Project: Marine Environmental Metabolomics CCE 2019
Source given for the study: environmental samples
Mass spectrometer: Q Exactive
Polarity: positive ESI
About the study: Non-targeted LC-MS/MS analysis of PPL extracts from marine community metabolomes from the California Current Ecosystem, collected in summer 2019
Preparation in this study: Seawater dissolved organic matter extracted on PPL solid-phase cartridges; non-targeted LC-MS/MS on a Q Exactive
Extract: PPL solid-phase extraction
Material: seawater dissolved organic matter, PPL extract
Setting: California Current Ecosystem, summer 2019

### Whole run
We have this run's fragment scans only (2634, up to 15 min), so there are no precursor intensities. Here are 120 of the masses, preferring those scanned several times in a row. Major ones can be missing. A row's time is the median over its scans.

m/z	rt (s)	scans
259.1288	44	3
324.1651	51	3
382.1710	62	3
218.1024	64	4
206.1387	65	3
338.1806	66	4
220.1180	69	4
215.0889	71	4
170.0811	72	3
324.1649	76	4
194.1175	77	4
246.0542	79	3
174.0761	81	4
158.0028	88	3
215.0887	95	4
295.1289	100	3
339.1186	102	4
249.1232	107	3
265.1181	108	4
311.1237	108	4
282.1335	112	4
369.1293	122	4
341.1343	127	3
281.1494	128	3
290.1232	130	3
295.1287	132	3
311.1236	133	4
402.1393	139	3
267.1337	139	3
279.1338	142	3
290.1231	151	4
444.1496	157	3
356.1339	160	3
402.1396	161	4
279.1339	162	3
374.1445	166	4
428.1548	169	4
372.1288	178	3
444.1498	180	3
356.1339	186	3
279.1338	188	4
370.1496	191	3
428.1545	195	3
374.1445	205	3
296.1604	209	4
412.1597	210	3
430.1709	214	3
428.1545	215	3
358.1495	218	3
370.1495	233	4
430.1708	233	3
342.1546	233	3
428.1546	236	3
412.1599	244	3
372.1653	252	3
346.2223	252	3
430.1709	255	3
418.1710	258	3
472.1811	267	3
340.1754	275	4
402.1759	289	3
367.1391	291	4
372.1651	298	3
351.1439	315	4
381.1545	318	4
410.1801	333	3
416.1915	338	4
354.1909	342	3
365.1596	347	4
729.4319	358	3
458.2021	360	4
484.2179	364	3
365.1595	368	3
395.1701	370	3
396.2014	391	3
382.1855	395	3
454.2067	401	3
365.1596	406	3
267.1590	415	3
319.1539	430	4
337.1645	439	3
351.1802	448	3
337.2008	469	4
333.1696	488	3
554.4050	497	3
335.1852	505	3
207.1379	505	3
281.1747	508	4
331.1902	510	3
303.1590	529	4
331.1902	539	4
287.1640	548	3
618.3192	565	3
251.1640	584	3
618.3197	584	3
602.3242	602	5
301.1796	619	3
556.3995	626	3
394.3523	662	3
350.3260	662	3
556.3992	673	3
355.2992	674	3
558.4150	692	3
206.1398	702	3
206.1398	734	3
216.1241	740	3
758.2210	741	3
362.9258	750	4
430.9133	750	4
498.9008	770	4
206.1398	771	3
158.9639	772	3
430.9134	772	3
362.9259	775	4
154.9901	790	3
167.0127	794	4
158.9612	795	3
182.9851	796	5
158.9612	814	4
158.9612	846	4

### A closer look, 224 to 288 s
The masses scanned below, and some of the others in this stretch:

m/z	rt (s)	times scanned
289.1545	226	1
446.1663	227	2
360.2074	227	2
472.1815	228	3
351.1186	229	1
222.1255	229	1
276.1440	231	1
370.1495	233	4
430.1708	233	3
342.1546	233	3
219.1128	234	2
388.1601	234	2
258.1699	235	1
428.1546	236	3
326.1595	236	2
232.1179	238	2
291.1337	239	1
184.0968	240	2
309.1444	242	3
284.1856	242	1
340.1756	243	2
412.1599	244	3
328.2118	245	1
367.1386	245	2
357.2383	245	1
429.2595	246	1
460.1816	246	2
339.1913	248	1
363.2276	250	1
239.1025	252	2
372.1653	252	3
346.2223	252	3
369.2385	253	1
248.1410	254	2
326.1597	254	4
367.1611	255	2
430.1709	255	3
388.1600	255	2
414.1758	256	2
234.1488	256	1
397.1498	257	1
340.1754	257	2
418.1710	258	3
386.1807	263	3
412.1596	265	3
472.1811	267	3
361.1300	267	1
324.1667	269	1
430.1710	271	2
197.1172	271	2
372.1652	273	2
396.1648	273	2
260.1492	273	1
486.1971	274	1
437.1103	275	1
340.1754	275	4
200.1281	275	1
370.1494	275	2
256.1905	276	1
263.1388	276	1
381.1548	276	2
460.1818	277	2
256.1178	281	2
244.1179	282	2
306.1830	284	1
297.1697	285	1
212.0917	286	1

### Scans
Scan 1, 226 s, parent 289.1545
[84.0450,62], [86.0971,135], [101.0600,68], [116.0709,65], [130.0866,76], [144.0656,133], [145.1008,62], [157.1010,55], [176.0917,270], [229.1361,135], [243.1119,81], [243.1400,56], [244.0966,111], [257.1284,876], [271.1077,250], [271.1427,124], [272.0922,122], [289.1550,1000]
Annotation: The ion is C16H21N2O3+. Estimated probability 0.97.
Fragment ions: 84.0450 = C4H6NO+; 86.0971 = C5H12N+; 101.0600 = C5H9O2+; 116.0709 = C5H10NO2+; 130.0866 = C6H12NO2+; 144.0656 = C6H10NO3+; 244.0966 = C14H14NO3+; 257.1284 = C15H17N2O2+; 289.1550 = precursor
Chance of each structure for C16H20N2O3 [M+H]+: COC(=O)c1ccc(C)cc1C1=NC(C)(C(C)C)C(=O)N1 (24%); Imazamethabenz methyl (meta), COC(=O)c1cc(C)ccc1C1=NC(C)(C(C)C)C(=O)N1 (17%); something else (59%)

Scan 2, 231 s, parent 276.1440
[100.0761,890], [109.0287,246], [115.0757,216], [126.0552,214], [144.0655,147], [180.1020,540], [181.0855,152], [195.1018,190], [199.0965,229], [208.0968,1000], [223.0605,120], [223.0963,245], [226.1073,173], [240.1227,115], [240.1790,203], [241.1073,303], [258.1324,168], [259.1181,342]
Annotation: The ion is C12H22NO6+. Estimated probability 1.00.
Fragment ions: 100.0761 = C5H10NO+; 109.0287 = C6H5O2+; 115.0757 = C6H11O2+; 126.0552 = C6H8NO2+; 144.0655 = C6H10NO3+; 180.1020 = C10H14NO2+; 181.0855 = C10H13O3+; 195.1018 = C11H15O3+; 199.0965 = C10H15O4+; 208.0968 = C11H14NO3+; 223.0963 = C12H15O4+; 226.1073 = C11H16NO4+; 240.1227 = C12H18NO4+; 241.1073 = C12H17O5+; 259.1181 = C12H19O6+

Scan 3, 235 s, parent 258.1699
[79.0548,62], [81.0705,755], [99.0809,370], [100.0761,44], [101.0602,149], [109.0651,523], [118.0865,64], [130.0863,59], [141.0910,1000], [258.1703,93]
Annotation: The ion is C13H24NO4+. Estimated probability 0.99.
Fragment ions: 79.0548 = C6H7+; 81.0705 = C6H9+; 99.0809 = C6H11O+; 100.0761 = C5H10NO+; 101.0602 = C5H9O2+; 109.0651 = C7H9O+; 118.0865 = C5H12NO2+; 130.0863 = C6H12NO2+; 141.0910 = C8H13O2+; 258.1703 = precursor

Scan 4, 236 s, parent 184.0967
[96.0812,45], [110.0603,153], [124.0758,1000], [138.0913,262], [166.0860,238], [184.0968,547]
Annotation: The ion is C9H14NO3+. Estimated probability 1.00.
Fragment ions: 96.0812 = C6H10N+; 110.0603 = C6H8NO+; 124.0758 = C7H10NO+; 138.0913 = C8H12NO+; 166.0860 = C9H12NO2+; 184.0968 = precursor

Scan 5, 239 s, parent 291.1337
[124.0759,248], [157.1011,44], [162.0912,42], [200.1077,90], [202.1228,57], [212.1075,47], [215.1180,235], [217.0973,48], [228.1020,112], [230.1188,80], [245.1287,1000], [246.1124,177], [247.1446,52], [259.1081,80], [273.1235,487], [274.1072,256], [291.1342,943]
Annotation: The ion is C15H19N2O4+. Estimated probability 1.00.
Fragment ions: 124.0759 = C7H10NO+; 162.0912 = C10H12NO+; 200.1077 = C13H14NO+; 202.1228 = C13H16NO+; 212.1075 = C14H14NO+; 215.1180 = C13H15N2O+; 217.0973 = C12H13N2O2+; 228.1020 = C14H14NO2+; 230.1188 = C14H16NO2+; 245.1287 = C14H17N2O2+; 246.1124 = C14H16NO3+; 247.1446 = C14H19N2O2+; 259.1081 = C14H15N2O3+; 273.1235 = C15H17N2O3+; 274.1072 = C15H16NO4+; 291.1342 = precursor

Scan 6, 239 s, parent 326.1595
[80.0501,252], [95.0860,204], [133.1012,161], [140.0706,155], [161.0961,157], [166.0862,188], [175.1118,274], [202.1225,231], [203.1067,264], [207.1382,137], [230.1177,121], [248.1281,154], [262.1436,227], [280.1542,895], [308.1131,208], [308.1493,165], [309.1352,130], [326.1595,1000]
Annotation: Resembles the [M+H]+ spectrum of 3-Pyrrolidineacetic acid, 2-carboxy-4-[(1Z,3E,5R)-5-carboxy-1-methyl-1,3-hexadien-1-yl]-, (2S,3S,4S)- (CC(=CC=CC(C)C(=O)O)C1CNC(C(=O)O)C1CC(=O)O, m/z 312.1442); the precursor differs by +CH2. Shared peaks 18, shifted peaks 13. Ion C16H24NO6+, neutral C16H23NO6. Treat the relationship as a lead only.
Fragment ions: 80.0501 = C5H6N+; 95.0860 = C7H11+; 140.0706 = C7H10NO2+; 161.0961 = C11H13O+; 166.0862 = C9H12NO2+; 175.1118 = C12H15O+; 202.1225 = C13H16NO+; 203.1067 = C13H15O2+; 207.1382 = C13H19O2+; 230.1177 = C14H16NO2+; 248.1281 = C14H18NO3+; 262.1436 = C15H20NO3+; 280.1542 = C15H22NO4+; 308.1493 = C16H22NO5+; 326.1595 = precursor

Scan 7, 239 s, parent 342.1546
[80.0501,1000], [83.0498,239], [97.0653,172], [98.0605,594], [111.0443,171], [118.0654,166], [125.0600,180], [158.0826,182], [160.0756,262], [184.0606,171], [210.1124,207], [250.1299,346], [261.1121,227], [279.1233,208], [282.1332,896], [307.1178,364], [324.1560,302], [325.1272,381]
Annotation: The ion is C16H24NO7+. Estimated probability 0.99.
Fragment ions: 80.0501 = C5H6N+; 83.0498 = C5H7O+; 97.0653 = C6H9O+; 98.0605 = C5H8NO+; 111.0443 = C6H7O2+; 118.0654 = C8H8N+; 125.0600 = C7H9O2+; 160.0756 = C10H10NO+; 184.0606 = C8H10NO4+; 210.1124 = C11H16NO3+; 250.1299 = C10H20NO6+; 261.1121 = C15H17O4+; 279.1233 = C15H19O5+; 282.1332 = C14H20NO5+; 307.1178 = C16H19O6+

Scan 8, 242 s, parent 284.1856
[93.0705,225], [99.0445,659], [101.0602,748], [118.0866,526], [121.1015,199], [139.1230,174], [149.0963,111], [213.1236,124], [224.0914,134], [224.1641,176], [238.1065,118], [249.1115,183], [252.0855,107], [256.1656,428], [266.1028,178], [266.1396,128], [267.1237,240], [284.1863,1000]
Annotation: The ion is C15H26NO4+. Estimated probability 1.00.
Fragment ions: 93.0705 = C7H9+; 99.0445 = C5H7O2+; 101.0602 = C5H9O2+; 118.0866 = C5H12NO2+; 121.1015 = C9H13+; 149.0963 = C10H13O+; 224.1641 = C13H22NO2+; 284.1863 = precursor

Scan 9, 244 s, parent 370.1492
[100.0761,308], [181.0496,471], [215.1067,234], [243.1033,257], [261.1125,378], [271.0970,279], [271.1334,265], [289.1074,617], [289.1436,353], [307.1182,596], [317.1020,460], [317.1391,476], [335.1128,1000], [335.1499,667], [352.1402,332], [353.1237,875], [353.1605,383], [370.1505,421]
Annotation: The ion is C17H24NO8+. Estimated probability 0.99.
Fragment ions: 181.0496 = C9H9O4+; 215.1067 = C14H15O2+; 261.1125 = C15H17O4+; 271.0970 = C16H15O4+; 289.1074 = C16H17O5+; 307.1182 = C16H19O6+; 317.1020 = C17H17O6+; 335.1128 = C17H19O7+; 352.1402 = C17H22NO7+; 353.1237 = C17H21O8+; 370.1505 = precursor

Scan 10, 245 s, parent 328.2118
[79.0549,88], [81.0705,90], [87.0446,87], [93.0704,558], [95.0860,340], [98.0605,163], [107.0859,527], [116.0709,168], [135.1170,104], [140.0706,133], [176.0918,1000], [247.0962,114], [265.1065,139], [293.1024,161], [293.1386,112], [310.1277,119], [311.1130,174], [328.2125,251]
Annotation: Ion formula probably C17H30NO5+. Estimated probability 0.89.
Fragment ions: 79.0549 = C6H7+; 81.0705 = C6H9+; 87.0446 = C4H7O2+; 93.0704 = C7H9+; 95.0860 = C7H11+; 98.0605 = C5H8NO+; 107.0859 = C8H11+; 116.0709 = C5H10NO2+; 135.1170 = C10H15+; 140.0706 = C7H10NO2+; 176.0918 = C7H14NO4+; 328.2125 = precursor

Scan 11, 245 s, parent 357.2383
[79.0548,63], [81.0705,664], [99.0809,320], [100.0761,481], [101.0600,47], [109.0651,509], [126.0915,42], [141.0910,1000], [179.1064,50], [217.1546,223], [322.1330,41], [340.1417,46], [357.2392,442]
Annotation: The ion is C18H33N2O5+. Estimated probability 0.93.
Fragment ions: 79.0548 = C6H7+; 81.0705 = C6H9+; 99.0809 = C6H11O+; 100.0761 = C5H10NO+; 101.0600 = C5H9O2+; 109.0651 = C7H9O+; 126.0915 = C7H12NO+; 141.0910 = C8H13O2+; 179.1064 = C11H15O2+; 217.1546 = C10H21N2O3+; 357.2392 = precursor

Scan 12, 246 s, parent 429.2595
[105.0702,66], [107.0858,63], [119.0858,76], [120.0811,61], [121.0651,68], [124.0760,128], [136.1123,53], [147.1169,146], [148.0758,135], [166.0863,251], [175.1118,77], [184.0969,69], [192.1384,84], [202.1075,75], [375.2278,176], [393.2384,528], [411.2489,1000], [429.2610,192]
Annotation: Ion C21H37N2O7+, likely [M+H]+ of C21H36N2O7; structure open. Estimated probability 0.98.
Fragment ions: 105.0702 = C8H9+; 107.0858 = C8H11+; 119.0858 = C9H11+; 120.0811 = C8H10N+; 121.0651 = C8H9O+; 124.0760 = C7H10NO+; 136.1123 = C9H14N+; 147.1169 = C11H15+; 148.0758 = C9H10NO+; 166.0863 = C9H12NO2+; 175.1118 = C12H15O+; 184.0969 = C9H14NO3+; 192.1384 = C12H18NO+; 202.1075 = C9H16NO4+; 375.2278 = C21H31N2O4+; 393.2384 = C21H33N2O5+; 411.2489 = C21H35N2O6+; 429.2610 = precursor

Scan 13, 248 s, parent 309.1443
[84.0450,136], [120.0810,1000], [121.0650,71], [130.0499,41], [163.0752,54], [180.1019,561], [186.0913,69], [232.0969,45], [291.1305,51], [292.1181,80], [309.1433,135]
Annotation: The ion is C15H21N2O5+. Estimated probability 1.00. Likely class: Carboxylic acids and derivatives.
Fragment ions: 84.0450 = C4H6NO+; 120.0810 = C8H10N+; 121.0650 = C8H9O+; 130.0499 = C5H8NO3+; 163.0752 = C10H11O2+; 180.1019 = C10H14NO2+; 186.0913 = C12H12NO+; 232.0969 = C13H14NO3+; 292.1181 = C15H18NO5+; 309.1433 = precursor

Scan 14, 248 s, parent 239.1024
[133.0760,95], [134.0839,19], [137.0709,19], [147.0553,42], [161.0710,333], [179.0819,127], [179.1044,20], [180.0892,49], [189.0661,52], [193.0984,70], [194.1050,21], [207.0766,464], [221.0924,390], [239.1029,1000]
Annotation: Ion C11H15N2O4+, likely [M+H]+ of C11H14N2O4; structure open. Estimated probability 0.99.
Fragment ions: 133.0760 = C8H9N2+; 137.0709 = C7H9N2O+; 147.0553 = C8H7N2O+; 161.0710 = C9H9N2O+; 179.0819 = C9H11N2O2+; 180.0892 = C9H12N2O2+•; 189.0661 = C10H9N2O2+; 193.0984 = C10H13N2O2+; 207.0766 = C10H11N2O3+; 221.0924 = C11H13N2O3+; 239.1029 = precursor
Chance of each structure for C11H14N2O4 [M+H]+: 3-[5-(3-methoxy-3-oxopropyl)pyrazin-2-yl]propanoic acid, COC(=O)CCc1cnc(CCC(=O)O)cn1 (18%); something else (82%)

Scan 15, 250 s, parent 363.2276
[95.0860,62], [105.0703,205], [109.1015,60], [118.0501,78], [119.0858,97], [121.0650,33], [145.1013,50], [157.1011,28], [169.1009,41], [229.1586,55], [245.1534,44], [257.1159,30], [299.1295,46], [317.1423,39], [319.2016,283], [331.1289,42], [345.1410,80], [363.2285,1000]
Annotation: The ion is C20H31N2O4+. Estimated probability 0.92.
Fragment ions: 95.0860 = C7H11+; 105.0703 = C8H9+; 109.1015 = C8H13+; 118.0501 = C4H8NO3+; 119.0858 = C9H11+; 121.0650 = C8H9O+; 169.1009 = C13H13+; 229.1586 = C16H21O+; 245.1534 = C16H21O2+; 319.2016 = C18H27N2O3+; 363.2285 = precursor

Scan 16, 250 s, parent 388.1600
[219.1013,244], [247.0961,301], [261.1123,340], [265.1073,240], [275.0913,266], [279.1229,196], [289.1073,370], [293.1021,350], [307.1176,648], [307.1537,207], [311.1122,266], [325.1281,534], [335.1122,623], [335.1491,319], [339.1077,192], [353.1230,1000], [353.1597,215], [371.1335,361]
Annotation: Ion C17H26NO9+, likely [M+NH4]+ of C17H22O9; structure open. Estimated probability 0.97. Likely class: Prenol lipids.
Fragment ions: 219.1013 = C13H15O3+; 247.0961 = C14H15O4+; 261.1123 = C15H17O4+; 265.1073 = C14H17O5+; 275.0913 = C15H15O5+; 279.1229 = C15H19O5+; 289.1073 = C16H17O5+; 293.1021 = C15H17O6+; 307.1176 = C16H19O6+; 311.1122 = C15H19O7+; 325.1281 = C16H21O7+; 335.1122 = C17H19O7+; 339.1077 = C16H19O8+; 353.1230 = C17H21O8+; 371.1335 = C17H23O9+

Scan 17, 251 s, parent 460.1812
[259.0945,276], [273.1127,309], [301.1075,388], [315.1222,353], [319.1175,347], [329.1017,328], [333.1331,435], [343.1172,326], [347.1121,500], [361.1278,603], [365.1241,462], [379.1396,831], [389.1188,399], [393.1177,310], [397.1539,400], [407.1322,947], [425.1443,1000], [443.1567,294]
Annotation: The ion is C20H30NO11+. Estimated probability 0.99.
Fragment ions: 301.1075 = C17H17O5+; 315.1222 = C18H19O5+; 319.1175 = C17H19O6+; 329.1017 = C18H17O6+; 333.1331 = C18H21O6+; 343.1172 = C19H19O6+; 347.1121 = C18H19O7+; 361.1278 = C19H21O7+; 365.1241 = C18H21O8+; 379.1396 = C19H23O8+; 393.1177 = C19H21O9+; 425.1443 = C20H25O10+; 443.1567 = C20H27O11+

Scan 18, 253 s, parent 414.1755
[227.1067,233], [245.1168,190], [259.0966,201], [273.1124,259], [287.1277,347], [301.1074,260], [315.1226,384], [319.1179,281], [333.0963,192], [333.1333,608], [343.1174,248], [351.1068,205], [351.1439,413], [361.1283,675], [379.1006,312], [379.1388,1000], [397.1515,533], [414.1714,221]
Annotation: Ion C19H28NO9+, likely [M+NH4]+ of C19H24O9; structure open. Estimated probability 0.99.
Fragment ions: 227.1067 = C15H15O2+; 245.1168 = C15H17O3+; 273.1124 = C16H17O4+; 287.1277 = C17H19O4+; 301.1074 = C17H17O5+; 315.1226 = C18H19O5+; 319.1179 = C17H19O6+; 333.0963 = C17H17O7+; 333.1333 = C18H21O6+; 343.1174 = C19H19O6+; 351.1068 = C17H19O8+; 351.1439 = C18H23O7+; 361.1283 = C19H21O7+; 379.1388 = C19H23O8+; 397.1515 = C19H25O9+

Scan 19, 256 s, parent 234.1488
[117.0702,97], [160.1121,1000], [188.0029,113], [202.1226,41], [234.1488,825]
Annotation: The ion is C14H20NO2+. Estimated probability 1.00.
Fragment ions: 117.0702 = C9H9+; 160.1121 = C11H14N+; 202.1226 = C13H16NO+; 234.1488 = precursor

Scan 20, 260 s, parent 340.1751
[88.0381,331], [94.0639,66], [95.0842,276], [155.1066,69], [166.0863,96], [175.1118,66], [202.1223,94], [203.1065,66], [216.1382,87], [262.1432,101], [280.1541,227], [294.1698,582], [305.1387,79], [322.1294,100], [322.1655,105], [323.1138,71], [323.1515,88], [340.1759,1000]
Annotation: Ion C17H26NO6+, likely [M+H]+ of C17H25NO6; structure open. Estimated probability 0.90. Likely class: Carboxylic acids and derivatives.
Fragment ions: 155.1066 = C9H15O2+; 166.0863 = C9H12NO2+; 175.1118 = C12H15O+; 202.1223 = C13H16NO+; 203.1065 = C13H15O2+; 216.1382 = C14H18NO+; 262.1432 = C15H20NO3+; 280.1541 = C15H22NO4+; 294.1698 = C16H24NO4+; 305.1387 = C17H21O5+; 322.1655 = C17H24NO5+; 340.1759 = precursor

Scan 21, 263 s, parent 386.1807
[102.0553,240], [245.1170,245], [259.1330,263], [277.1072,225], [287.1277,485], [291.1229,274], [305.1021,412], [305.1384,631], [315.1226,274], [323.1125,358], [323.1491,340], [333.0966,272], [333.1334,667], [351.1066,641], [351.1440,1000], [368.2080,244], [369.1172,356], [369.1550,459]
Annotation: The ion is C18H28NO8+. Estimated probability 1.00.
Fragment ions: 245.1170 = C15H17O3+; 259.1330 = C16H19O3+; 277.1072 = C15H17O5+; 287.1277 = C17H19O4+; 291.1229 = C16H19O5+; 305.1021 = C16H17O6+; 305.1384 = C17H21O5+; 315.1226 = C18H19O5+; 323.1125 = C16H19O7+; 323.1491 = C17H23O6+; 333.1334 = C18H21O6+; 351.1440 = C18H23O7+; 369.1550 = C18H25O8+

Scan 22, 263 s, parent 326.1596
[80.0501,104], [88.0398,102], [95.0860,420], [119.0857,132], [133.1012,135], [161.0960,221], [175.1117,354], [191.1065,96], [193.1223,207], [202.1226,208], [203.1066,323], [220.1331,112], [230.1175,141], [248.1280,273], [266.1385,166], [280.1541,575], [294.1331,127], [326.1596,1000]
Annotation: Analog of 3-Pyrrolidineacetic acid, 2-carboxy-4-[(1Z,3E,5R)-5-carboxy-1-methyl-1,3-hexadien-1-yl]-, (2S,3S,4S)- (CC(=CC=CC(C)C(=O)O)C1CNC(C(=O)O)C1CC(=O)O); mass difference +14.0157, +CH2. (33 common, 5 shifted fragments) That gives C16H23NO6 ([M+H]+). Most simply one more CH2 (methylated form or homolog), position undetermined. The link is tentative.
Fragment ions: 80.0501 = C5H6N+; 88.0398 = C3H6NO2+; 95.0860 = C7H11+; 119.0857 = C9H11+; 161.0960 = C11H13O+; 175.1117 = C12H15O+; 191.1065 = C12H15O2+; 193.1223 = C12H17O2+; 202.1226 = C13H16NO+; 203.1066 = C13H15O2+; 220.1331 = C13H18NO2+; 230.1175 = C14H16NO2+; 248.1280 = C14H18NO3+; 266.1385 = C14H20NO4+; 280.1541 = C15H22NO4+; 294.1331 = C15H20NO5+; 326.1596 = precursor

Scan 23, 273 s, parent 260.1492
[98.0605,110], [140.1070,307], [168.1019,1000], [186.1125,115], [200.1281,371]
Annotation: The ion is C12H22NO5+. Estimated probability 1.00.
Fragment ions: 98.0605 = C5H8NO+; 140.1070 = C8H14NO+; 168.1019 = C9H14NO2+; 186.1125 = C9H16NO3+; 200.1281 = C10H18NO3+

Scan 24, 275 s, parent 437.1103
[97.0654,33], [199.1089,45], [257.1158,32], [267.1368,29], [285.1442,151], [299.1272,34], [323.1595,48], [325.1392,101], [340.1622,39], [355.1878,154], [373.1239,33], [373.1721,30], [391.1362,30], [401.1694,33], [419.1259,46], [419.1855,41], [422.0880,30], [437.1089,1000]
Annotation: Low-mass fragments fit 97.0654 C6H9O+.

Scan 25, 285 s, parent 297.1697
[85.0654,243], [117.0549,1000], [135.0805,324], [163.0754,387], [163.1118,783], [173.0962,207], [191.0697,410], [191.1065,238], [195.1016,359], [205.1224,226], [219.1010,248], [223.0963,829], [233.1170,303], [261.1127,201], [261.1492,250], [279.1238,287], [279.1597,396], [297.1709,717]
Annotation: The ion is C16H25O5+. Estimated probability 0.99.
Fragment ions: 85.0654 = C5H9O+; 117.0549 = C5H9O3+; 135.0805 = C9H11O+; 163.0754 = C10H11O2+; 163.1118 = C11H15O+; 191.1065 = C12H15O2+; 195.1016 = C11H15O3+; 205.1224 = C13H17O2+; 219.1010 = C13H15O3+; 223.0963 = C12H15O4+; 233.1170 = C14H17O3+; 261.1492 = C16H21O3+; 279.1597 = C16H23O4+; 297.1709 = precursor

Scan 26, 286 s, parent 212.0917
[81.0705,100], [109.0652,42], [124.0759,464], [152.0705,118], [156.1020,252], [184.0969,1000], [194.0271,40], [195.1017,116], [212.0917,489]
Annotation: The ion is C10H14NO4+. Estimated probability 0.99.
Fragment ions: 81.0705 = C6H9+; 109.0652 = C7H9O+; 124.0759 = C7H10NO+; 152.0705 = C8H10NO2+; 156.1020 = C8H14NO2+; 184.0969 = C9H14NO3+; 212.0917 = precursor

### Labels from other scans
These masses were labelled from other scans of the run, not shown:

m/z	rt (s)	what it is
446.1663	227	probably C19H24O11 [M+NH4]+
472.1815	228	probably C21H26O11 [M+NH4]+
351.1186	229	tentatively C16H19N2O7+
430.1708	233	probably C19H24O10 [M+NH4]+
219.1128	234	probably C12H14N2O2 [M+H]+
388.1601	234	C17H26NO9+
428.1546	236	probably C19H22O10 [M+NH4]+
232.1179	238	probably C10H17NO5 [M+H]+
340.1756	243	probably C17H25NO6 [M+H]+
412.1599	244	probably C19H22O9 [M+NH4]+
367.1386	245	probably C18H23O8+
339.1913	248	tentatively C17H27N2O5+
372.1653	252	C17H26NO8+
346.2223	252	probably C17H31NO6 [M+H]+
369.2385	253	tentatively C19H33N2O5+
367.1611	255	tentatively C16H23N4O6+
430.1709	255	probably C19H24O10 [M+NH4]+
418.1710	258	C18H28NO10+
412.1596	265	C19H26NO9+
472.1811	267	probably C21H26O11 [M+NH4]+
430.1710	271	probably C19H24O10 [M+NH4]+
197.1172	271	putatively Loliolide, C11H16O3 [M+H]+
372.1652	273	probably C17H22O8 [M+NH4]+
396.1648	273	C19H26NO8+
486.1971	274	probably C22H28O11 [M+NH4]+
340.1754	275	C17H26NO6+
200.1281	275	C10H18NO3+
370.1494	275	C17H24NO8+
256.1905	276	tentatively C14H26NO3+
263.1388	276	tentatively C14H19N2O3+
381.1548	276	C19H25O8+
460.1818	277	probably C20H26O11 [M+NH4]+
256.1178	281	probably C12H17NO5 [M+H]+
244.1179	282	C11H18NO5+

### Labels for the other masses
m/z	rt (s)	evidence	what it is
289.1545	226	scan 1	C16H21N2O3+
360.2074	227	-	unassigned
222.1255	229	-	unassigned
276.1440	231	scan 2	C12H22NO6+
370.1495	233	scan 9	C17H24NO8+
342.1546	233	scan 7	C16H24NO7+
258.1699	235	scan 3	C13H24NO4+
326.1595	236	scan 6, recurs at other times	probably C16H23NO6 [M+H]+ (perhaps background, or a peak's tail)
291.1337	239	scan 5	C15H19N2O4+
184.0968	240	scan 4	C9H14NO3+
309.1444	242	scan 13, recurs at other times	C15H21N2O5+ (perhaps background, or a peak's tail)
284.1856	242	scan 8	C15H26NO4+
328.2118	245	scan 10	tentatively C17H30NO5+
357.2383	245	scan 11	C18H33N2O5+
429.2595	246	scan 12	probably C21H36N2O7 [M+H]+
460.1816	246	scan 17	C20H30NO11+
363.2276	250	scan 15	C20H31N2O4+
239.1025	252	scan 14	probably C11H14N2O4 [M+H]+
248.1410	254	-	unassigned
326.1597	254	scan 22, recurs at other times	probably C16H23NO6 [M+H]+ (perhaps background, or a peak's tail)
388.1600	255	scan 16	probably C17H22O9 [M+NH4]+
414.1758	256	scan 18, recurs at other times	probably C19H24O9 [M+NH4]+ (perhaps background, or a peak's tail)
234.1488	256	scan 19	C14H20NO2+
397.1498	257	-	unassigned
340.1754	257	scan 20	probably C17H25NO6 [M+H]+
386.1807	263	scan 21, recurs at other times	C18H28NO8+ (perhaps background, or a peak's tail)
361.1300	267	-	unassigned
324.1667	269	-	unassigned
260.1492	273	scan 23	C12H22NO5+
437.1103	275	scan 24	unassigned
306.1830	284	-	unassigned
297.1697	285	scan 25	C16H25O5+
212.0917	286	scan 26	C10H14NO4+